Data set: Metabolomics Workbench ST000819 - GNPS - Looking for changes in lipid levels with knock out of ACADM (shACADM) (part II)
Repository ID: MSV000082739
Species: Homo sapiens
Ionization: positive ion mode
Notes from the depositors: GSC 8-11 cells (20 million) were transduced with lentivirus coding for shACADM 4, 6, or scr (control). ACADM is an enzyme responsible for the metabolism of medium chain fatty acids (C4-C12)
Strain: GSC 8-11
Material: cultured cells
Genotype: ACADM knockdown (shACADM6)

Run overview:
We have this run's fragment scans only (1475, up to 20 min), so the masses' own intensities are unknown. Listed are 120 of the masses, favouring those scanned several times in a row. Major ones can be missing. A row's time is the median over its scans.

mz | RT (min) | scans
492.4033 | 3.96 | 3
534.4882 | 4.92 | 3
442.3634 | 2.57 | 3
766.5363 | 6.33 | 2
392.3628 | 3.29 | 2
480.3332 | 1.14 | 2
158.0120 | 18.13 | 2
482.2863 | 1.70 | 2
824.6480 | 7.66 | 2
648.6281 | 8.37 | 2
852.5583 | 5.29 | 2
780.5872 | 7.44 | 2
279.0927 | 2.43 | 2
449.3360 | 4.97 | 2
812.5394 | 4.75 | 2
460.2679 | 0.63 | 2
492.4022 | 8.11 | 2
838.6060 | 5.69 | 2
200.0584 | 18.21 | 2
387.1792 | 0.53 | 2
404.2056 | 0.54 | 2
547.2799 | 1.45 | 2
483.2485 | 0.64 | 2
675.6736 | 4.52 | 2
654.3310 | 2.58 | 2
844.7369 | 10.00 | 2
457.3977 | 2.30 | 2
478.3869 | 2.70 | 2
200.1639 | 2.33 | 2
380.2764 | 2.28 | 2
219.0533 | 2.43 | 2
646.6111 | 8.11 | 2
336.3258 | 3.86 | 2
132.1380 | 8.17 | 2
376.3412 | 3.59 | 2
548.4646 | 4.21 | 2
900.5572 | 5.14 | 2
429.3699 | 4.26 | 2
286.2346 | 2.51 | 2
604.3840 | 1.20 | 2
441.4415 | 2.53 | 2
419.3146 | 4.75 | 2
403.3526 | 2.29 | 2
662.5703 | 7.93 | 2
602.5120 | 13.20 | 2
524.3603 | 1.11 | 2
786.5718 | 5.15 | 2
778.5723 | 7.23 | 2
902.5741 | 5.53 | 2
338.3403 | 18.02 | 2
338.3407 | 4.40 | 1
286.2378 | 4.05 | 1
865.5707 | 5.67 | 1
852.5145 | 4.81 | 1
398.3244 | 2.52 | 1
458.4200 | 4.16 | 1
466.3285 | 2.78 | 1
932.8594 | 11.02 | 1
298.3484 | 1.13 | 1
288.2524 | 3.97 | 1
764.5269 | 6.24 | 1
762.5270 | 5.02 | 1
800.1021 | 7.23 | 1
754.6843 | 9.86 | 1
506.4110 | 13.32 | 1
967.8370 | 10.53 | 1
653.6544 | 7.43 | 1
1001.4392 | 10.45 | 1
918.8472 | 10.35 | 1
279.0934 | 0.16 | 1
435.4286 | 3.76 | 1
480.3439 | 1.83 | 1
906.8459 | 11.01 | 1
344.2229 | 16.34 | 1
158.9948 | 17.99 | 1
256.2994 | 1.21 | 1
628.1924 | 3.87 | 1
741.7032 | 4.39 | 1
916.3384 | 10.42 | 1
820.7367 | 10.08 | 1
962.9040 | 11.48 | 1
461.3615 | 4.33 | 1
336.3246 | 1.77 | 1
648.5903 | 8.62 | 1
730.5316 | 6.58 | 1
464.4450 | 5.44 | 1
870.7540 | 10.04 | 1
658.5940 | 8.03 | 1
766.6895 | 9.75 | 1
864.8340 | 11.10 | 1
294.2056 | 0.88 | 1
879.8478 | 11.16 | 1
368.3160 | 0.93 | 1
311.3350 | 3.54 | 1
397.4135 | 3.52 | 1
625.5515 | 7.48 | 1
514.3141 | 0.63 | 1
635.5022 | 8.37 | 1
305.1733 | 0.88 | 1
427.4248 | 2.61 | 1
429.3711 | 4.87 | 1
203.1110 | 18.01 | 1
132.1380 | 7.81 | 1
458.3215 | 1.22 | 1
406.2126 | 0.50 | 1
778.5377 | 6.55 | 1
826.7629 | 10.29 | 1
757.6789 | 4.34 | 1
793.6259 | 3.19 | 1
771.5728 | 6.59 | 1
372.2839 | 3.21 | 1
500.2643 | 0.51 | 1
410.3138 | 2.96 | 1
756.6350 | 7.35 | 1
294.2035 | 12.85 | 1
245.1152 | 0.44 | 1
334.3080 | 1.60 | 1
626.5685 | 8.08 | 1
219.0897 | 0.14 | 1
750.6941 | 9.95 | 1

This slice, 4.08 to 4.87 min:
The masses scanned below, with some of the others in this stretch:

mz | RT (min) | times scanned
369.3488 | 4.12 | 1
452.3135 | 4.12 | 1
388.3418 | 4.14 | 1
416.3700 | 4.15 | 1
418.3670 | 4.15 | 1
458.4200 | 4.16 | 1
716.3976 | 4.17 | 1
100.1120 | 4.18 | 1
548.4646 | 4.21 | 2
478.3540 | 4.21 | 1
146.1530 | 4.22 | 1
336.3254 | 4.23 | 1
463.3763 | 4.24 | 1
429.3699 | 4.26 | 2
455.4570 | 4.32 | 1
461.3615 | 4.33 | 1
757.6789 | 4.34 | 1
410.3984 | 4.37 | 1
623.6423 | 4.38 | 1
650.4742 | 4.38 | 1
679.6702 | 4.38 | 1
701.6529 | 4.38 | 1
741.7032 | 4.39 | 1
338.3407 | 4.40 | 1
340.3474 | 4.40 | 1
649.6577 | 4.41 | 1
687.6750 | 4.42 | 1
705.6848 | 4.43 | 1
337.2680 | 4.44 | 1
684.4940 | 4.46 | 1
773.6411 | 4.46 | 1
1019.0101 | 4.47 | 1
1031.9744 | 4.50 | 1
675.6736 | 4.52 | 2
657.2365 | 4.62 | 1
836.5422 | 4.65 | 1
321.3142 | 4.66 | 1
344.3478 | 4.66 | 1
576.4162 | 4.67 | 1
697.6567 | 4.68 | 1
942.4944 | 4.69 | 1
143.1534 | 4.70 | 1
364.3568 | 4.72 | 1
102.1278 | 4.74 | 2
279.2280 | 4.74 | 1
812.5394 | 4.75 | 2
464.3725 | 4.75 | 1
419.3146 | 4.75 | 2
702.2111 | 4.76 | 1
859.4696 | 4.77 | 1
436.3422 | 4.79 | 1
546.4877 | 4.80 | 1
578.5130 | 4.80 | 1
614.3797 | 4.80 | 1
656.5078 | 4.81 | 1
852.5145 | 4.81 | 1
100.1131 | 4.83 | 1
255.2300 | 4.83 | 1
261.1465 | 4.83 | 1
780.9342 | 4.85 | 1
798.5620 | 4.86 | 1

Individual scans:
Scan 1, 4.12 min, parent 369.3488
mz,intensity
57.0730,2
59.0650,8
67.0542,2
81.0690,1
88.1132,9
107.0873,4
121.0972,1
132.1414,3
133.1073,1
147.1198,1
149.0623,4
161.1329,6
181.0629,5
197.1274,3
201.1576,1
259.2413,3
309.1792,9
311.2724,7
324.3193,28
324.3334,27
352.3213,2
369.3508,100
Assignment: Fragments with one fitting formula: 161.1329 C12H17+, 67.0542 C5H7+.

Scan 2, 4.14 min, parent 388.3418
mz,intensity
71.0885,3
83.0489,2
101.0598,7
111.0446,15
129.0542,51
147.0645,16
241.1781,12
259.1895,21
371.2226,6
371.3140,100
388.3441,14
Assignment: Composition C22H46NO4+; not identified further. Confidence 1.00. Likely class: Fatty Acyls.
Peaks: m/z 101.0598 C5H9O2+ | m/z 111.0446 C6H7O2+ | m/z 129.0542 C6H9O3+ | m/z 147.0645 C6H11O4+ | m/z 259.1895 C14H27O4+ (C8H19N lost) | m/z 371.3140 C22H43O4+ (NH3 lost) | m/z 388.3441 C22H46NO4+ precursor

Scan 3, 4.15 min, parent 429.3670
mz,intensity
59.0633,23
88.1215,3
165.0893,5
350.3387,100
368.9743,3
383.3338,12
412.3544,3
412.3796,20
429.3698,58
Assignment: Composition C24H49N2O4+; not identified further. This ion alone may not settle the call. Confidence 0.92.
Peaks: m/z 350.3387 C23H44NO+ (CH5NO3 lost) | m/z 429.3698 C24H49N2O4+ precursor

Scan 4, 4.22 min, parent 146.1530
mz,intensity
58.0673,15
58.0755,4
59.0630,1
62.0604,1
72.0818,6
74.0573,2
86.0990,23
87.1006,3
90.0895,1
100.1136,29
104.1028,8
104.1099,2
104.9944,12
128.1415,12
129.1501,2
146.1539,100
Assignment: Tentative composition C8H20NO+. The call may need more than this one scan.

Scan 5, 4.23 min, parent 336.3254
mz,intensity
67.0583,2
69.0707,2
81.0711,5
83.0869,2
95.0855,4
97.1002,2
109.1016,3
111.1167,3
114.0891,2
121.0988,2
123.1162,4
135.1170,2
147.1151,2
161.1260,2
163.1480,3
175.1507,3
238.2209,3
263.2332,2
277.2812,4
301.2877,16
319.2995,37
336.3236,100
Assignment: Composition C22H42NO+; not identified further. Confidence 0.99.
Peaks: m/z 69.0707 C5H9+ | m/z 95.0855 C7H11+ | m/z 97.1002 C7H13+ | m/z 109.1016 C8H13+ | m/z 111.1167 C8H15+ | m/z 123.1162 C9H15+ | m/z 135.1170 C10H15+ | m/z 163.1480 C12H19+ (C10H23NO lost) | m/z 301.2877 C22H37+ (H2O + NH3 lost) | m/z 319.2995 C22H39O+ (NH3 lost) | m/z 336.3236 C22H42NO+ precursor

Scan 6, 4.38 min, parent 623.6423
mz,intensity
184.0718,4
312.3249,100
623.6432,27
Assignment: Composition C40H83N2O2+; not identified further. Confidence 0.95.
Peaks: m/z 312.3249 C20H42NO+ | m/z 623.6432 C40H83N2O2+ precursor

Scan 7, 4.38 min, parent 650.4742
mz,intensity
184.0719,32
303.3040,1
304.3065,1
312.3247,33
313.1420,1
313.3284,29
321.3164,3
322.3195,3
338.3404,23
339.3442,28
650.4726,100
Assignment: phosphatidylcholine; PC 26:0; C34H68NO8P; [M+H]+.
Peaks: m/z 184.0719 C5H15NO4P+ | m/z 303.3040 C22H39+ | m/z 312.3247 C20H42NO+ | m/z 321.3164 C22H41O+ | m/z 338.3404 C22H44NO+ | m/z 650.4726 C34H69NO8P+ precursor

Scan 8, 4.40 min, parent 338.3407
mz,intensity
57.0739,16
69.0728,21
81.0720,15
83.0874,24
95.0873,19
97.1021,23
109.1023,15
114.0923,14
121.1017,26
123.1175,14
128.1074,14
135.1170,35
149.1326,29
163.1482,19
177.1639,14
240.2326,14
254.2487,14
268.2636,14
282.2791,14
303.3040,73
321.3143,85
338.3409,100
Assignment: Composition C22H44NO+; not identified further. Confidence 1.00. Likely class: Fatty Acyls. Possibly formed in the source.
Peaks: m/z 121.1017 C9H13+ | m/z 123.1175 C9H15+ | m/z 128.1074 C7H14NO+ | m/z 135.1170 C10H15+ | m/z 149.1326 C11H17+ | m/z 163.1482 C12H19+ | m/z 177.1639 C13H21+ | m/z 240.2326 C15H30NO+ (C7H14 lost) | m/z 254.2487 C16H32NO+ (C6H12 lost) | m/z 268.2636 C17H34NO+ (C5H10 lost) | m/z 282.2791 C18H36NO+ (C4H8 lost) | m/z 303.3040 C22H39+ (H2O + NH3 lost) | m/z 321.3143 C22H41O+ (NH3 lost) | m/z 338.3409 C22H44NO+ precursor

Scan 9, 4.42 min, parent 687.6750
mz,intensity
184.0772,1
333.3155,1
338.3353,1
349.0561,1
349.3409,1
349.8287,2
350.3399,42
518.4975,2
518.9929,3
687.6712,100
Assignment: Formula candidates: C45H87N2O2+, score 0.30.

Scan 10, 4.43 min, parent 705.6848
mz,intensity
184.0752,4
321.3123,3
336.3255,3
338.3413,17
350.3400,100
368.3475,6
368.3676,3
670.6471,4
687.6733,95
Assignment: Ion C45H89N2O3+; neutral C45H88N2O3, RDBE 3; structure open.
Peaks: m/z 338.3413 C22H44NO+ | m/z 350.3400 C23H44NO+ | m/z 687.6733 C45H87N2O2+ (H2O lost)

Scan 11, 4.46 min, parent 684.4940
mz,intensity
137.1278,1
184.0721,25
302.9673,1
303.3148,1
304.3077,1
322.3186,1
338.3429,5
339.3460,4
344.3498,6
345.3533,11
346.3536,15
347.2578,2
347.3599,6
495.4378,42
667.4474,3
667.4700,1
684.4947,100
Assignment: ether phosphatidylcholine; PC O-30:4; C38H70NO7P; [M+H]+.
Peaks: m/z 184.0721 C5H15NO4P+ | m/z 338.3429 C22H44NO+ | m/z 344.3498 C21H46NO2+ | m/z 347.2578 C22H35O3+ | m/z 495.4378 C31H59O4+ (C7H12NO3P lost) | m/z 684.4947 C38H71NO7P+ precursor

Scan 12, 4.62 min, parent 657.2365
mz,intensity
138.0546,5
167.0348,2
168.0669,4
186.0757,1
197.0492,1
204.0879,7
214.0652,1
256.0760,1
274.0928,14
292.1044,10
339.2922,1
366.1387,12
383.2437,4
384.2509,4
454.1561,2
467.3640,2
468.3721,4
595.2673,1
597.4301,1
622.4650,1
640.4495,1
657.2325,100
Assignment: Composition C25H41N2O18+; not identified further. Confidence 0.98. Likely class: Organooxygen compounds.
Peaks: m/z 138.0546 C7H8NO2+ | m/z 168.0669 C11H8N2+• | m/z 186.0757 C8H12NO4+ | m/z 204.0879 C11H12N2O2+• | m/z 256.0760 C18H10NO+ | m/z 274.0928 C11H16NO7+ | m/z 292.1044 C14H16N2O5+• | m/z 366.1387 C14H24NO10+ | m/z 383.2437 C21H35O6+ | m/z 454.1561 C17H28NO13+ | m/z 657.2325 C25H41N2O18+ precursor

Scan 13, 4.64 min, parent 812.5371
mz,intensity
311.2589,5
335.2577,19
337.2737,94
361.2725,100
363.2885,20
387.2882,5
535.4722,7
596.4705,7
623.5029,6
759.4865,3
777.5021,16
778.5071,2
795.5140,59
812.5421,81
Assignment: Tentative composition C44H79NO10P+. This scan alone may not settle the call. Confidence 0.51.
Peaks: m/z 311.2589 C19H35O3+ | m/z 335.2577 C21H35O3+ | m/z 337.2737 C21H37O3+ | m/z 361.2725 C23H37O3+ | m/z 363.2885 C23H39O3+ | m/z 387.2882 C25H39O3+ | m/z 535.4722 C34H63O4+ | m/z 777.5021 C44H74O9P+ (H2O + NH3 lost) | m/z 795.5140 C44H76O10P+ (NH3 lost) | m/z 812.5421 C44H79NO10P+ precursor

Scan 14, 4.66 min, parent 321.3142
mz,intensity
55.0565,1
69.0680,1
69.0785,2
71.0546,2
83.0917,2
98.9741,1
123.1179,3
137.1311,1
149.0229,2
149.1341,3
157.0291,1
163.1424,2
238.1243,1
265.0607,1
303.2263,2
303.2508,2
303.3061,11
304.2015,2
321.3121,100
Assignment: Composition C22H41O+; not identified further.

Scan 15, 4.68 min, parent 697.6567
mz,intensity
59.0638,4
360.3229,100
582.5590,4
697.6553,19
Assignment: Lipid FA 22:1 amide (C22H43NO, [2M+Na]+); chains and positions are not fixed. This ion alone may not settle the call. Confidence 0.93.

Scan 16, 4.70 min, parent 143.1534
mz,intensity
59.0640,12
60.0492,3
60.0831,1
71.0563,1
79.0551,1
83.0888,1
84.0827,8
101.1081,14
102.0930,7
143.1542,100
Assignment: Tentative composition C8H19N2+. The call may need more than this one scan.

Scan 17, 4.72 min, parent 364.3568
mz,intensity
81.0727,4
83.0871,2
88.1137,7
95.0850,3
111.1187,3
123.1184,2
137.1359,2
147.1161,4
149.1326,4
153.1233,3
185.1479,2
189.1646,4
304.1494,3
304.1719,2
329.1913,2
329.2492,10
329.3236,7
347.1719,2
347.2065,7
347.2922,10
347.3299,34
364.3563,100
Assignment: Tentative composition C24H46NO+.

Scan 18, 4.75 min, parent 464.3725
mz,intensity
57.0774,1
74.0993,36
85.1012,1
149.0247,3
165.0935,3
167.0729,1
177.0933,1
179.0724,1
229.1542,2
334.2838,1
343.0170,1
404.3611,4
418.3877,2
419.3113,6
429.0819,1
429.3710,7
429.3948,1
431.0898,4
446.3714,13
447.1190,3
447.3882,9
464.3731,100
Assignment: Tentative composition C28H50NO4+. This scan alone may not settle the call.

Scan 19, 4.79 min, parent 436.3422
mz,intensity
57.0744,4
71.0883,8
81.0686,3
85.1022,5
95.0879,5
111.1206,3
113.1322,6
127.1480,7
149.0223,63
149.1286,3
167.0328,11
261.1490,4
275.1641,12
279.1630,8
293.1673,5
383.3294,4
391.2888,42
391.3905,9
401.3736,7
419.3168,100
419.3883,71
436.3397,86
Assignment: Ion C26H46NO4+, likely [M+NH4]+ of C26H42O4; structure open. Confidence 0.88. Likely class: Benzene and substituted derivatives. This scan alone may not settle the call.
Peaks: m/z 113.1322 C8H17+ | m/z 127.1480 C9H19+ | m/z 149.0223 C8H5O3+ | m/z 167.0328 C8H7O4+ | m/z 419.3168 C26H43O4+ (NH3 lost) | m/z 436.3397 C26H46NO4+ precursor

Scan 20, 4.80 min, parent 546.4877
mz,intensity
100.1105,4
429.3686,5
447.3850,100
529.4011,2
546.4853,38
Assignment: Formula candidates: C35H64NO3+, score 0.19.

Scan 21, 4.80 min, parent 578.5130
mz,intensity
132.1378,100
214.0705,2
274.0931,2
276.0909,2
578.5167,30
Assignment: Fragments with one fitting formula: 132.1378 C7H18NO+. Formula candidates: C36H68NO4+, score 0.72.

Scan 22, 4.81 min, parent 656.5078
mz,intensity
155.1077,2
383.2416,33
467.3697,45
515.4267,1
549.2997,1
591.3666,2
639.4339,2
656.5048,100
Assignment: Tentative composition C37H70NO8+.
Peaks: m/z 383.2416 C21H35O6+ | m/z 467.3697 C28H51O5+ (C9H19NO3 lost) | m/z 656.5048 C37H70NO8+ precursor

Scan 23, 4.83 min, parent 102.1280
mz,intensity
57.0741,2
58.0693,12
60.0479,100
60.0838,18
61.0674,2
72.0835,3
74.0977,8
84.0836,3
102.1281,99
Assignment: Tentative composition C6H16N+. Possibly formed in the source. Much of the strong signal is not assigned to this ion.

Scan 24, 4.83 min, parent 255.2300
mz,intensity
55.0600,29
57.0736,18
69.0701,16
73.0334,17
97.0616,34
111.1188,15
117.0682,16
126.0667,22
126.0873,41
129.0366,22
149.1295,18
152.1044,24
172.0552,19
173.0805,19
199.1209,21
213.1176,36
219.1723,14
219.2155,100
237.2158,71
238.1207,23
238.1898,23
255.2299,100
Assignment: Tentative composition C16H31O2+. This scan alone may not settle the call.

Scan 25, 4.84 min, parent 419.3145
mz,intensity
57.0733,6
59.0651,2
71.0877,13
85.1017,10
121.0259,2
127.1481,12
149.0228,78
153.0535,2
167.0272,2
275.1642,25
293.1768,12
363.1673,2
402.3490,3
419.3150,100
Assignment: Likely Diisononyl phthalate, CC(C)CCCCCCOC(=O)c1ccccc1C(=O)OCCCCCCC(C)C or a close isomer (C26H42O4, [M+H]+). Confidence 0.88. Likely class: Benzene and substituted derivatives.
Peaks: m/z 85.1017 C6H13+ | m/z 127.1481 C9H19+ | m/z 149.0228 C8H5O3+ | m/z 275.1642 C17H23O3+ (C9H20O lost) | m/z 419.3150 C26H43O4+ precursor
Structure candidates for C26H42O4 [M+H]+, most likely first: Diisononyl phthalate, CC(C)CCCCCCOC(=O)c1ccccc1C(=O)OCCCCCCC(C)C 0.43 | Bis(3,5,5-trimethylhexyl) phthalate, CC(CCOC(=O)c1ccccc1C(=O)OCCC(C)CC(C)(C)C)CC(C)(C)C 0.08 | not listed 0.49

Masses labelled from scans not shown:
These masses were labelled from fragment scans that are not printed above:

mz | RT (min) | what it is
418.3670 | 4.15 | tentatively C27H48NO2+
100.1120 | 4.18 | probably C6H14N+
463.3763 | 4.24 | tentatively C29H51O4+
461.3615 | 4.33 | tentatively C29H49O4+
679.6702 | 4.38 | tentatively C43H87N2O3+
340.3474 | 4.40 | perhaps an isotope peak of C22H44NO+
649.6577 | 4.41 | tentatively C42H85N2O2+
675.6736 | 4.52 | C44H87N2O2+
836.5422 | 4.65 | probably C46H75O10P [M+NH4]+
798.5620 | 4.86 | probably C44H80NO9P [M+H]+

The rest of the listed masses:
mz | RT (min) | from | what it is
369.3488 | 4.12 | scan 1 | unassigned
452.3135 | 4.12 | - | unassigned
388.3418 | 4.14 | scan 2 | C22H46NO4+
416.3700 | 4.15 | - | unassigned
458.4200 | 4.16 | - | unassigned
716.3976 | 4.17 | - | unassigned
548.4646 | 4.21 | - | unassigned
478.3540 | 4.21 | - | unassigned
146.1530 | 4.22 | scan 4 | tentatively C8H20NO+
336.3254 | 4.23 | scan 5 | C22H42NO+
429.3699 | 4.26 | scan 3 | probably C24H49N2O4+
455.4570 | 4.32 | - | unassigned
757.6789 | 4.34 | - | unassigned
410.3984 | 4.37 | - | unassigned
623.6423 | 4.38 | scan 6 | C40H83N2O2+
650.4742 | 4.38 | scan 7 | PC 26:0, C34H68NO8P [M+H]+
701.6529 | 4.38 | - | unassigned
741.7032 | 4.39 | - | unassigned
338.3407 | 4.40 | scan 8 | C22H44NO+
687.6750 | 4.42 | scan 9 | unassigned
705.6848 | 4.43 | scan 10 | C45H89N2O3+
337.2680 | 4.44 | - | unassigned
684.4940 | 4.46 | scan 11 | PC O-30:4, C38H70NO7P [M+H]+
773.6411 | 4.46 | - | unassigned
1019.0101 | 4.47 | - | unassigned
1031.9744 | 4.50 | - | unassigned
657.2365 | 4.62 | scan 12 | C25H41N2O18+
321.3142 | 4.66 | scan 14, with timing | probably [M+H-NH3]+ of the molecule that gives 697.6567 (likely FA 22:1 amide), usually a lab contaminant
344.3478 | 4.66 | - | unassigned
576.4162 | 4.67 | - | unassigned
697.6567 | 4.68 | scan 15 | likely FA 22:1 amide, C22H43NO [2M+Na]+, usually a lab contaminant
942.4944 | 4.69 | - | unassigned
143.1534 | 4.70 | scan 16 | tentatively C8H19N2+
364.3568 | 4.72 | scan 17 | tentatively C24H46NO+
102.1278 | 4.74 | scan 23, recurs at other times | tentatively C6H16N+ (the spectrum may be mixed) (perhaps background, or a peak's tail)
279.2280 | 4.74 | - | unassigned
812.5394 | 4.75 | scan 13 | tentatively C44H79NO10P+
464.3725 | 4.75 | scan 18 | tentatively C28H50NO4+
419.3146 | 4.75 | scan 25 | likely Diisononyl phthalate or an isomer, C26H42O4 [M+H]+, usually a lab contaminant
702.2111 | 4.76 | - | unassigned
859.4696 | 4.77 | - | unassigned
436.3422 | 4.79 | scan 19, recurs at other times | probably C26H42O4 [M+NH4]+ (perhaps background, or a peak's tail)
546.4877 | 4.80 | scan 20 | unassigned
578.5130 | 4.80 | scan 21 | unassigned
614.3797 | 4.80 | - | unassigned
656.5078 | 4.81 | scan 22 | tentatively C37H70NO8+
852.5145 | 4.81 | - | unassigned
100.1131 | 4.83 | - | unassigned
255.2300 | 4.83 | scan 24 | tentatively C16H31O2+
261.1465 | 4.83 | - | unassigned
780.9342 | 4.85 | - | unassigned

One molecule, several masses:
- At 4.68 min, 2 masses probably come from one molecule, likely FA 22:1 amide (C22H43NO), usually a lab contaminant: 697.6567 [2M+Na]+ and 321.3142 [M+H-NH3]+.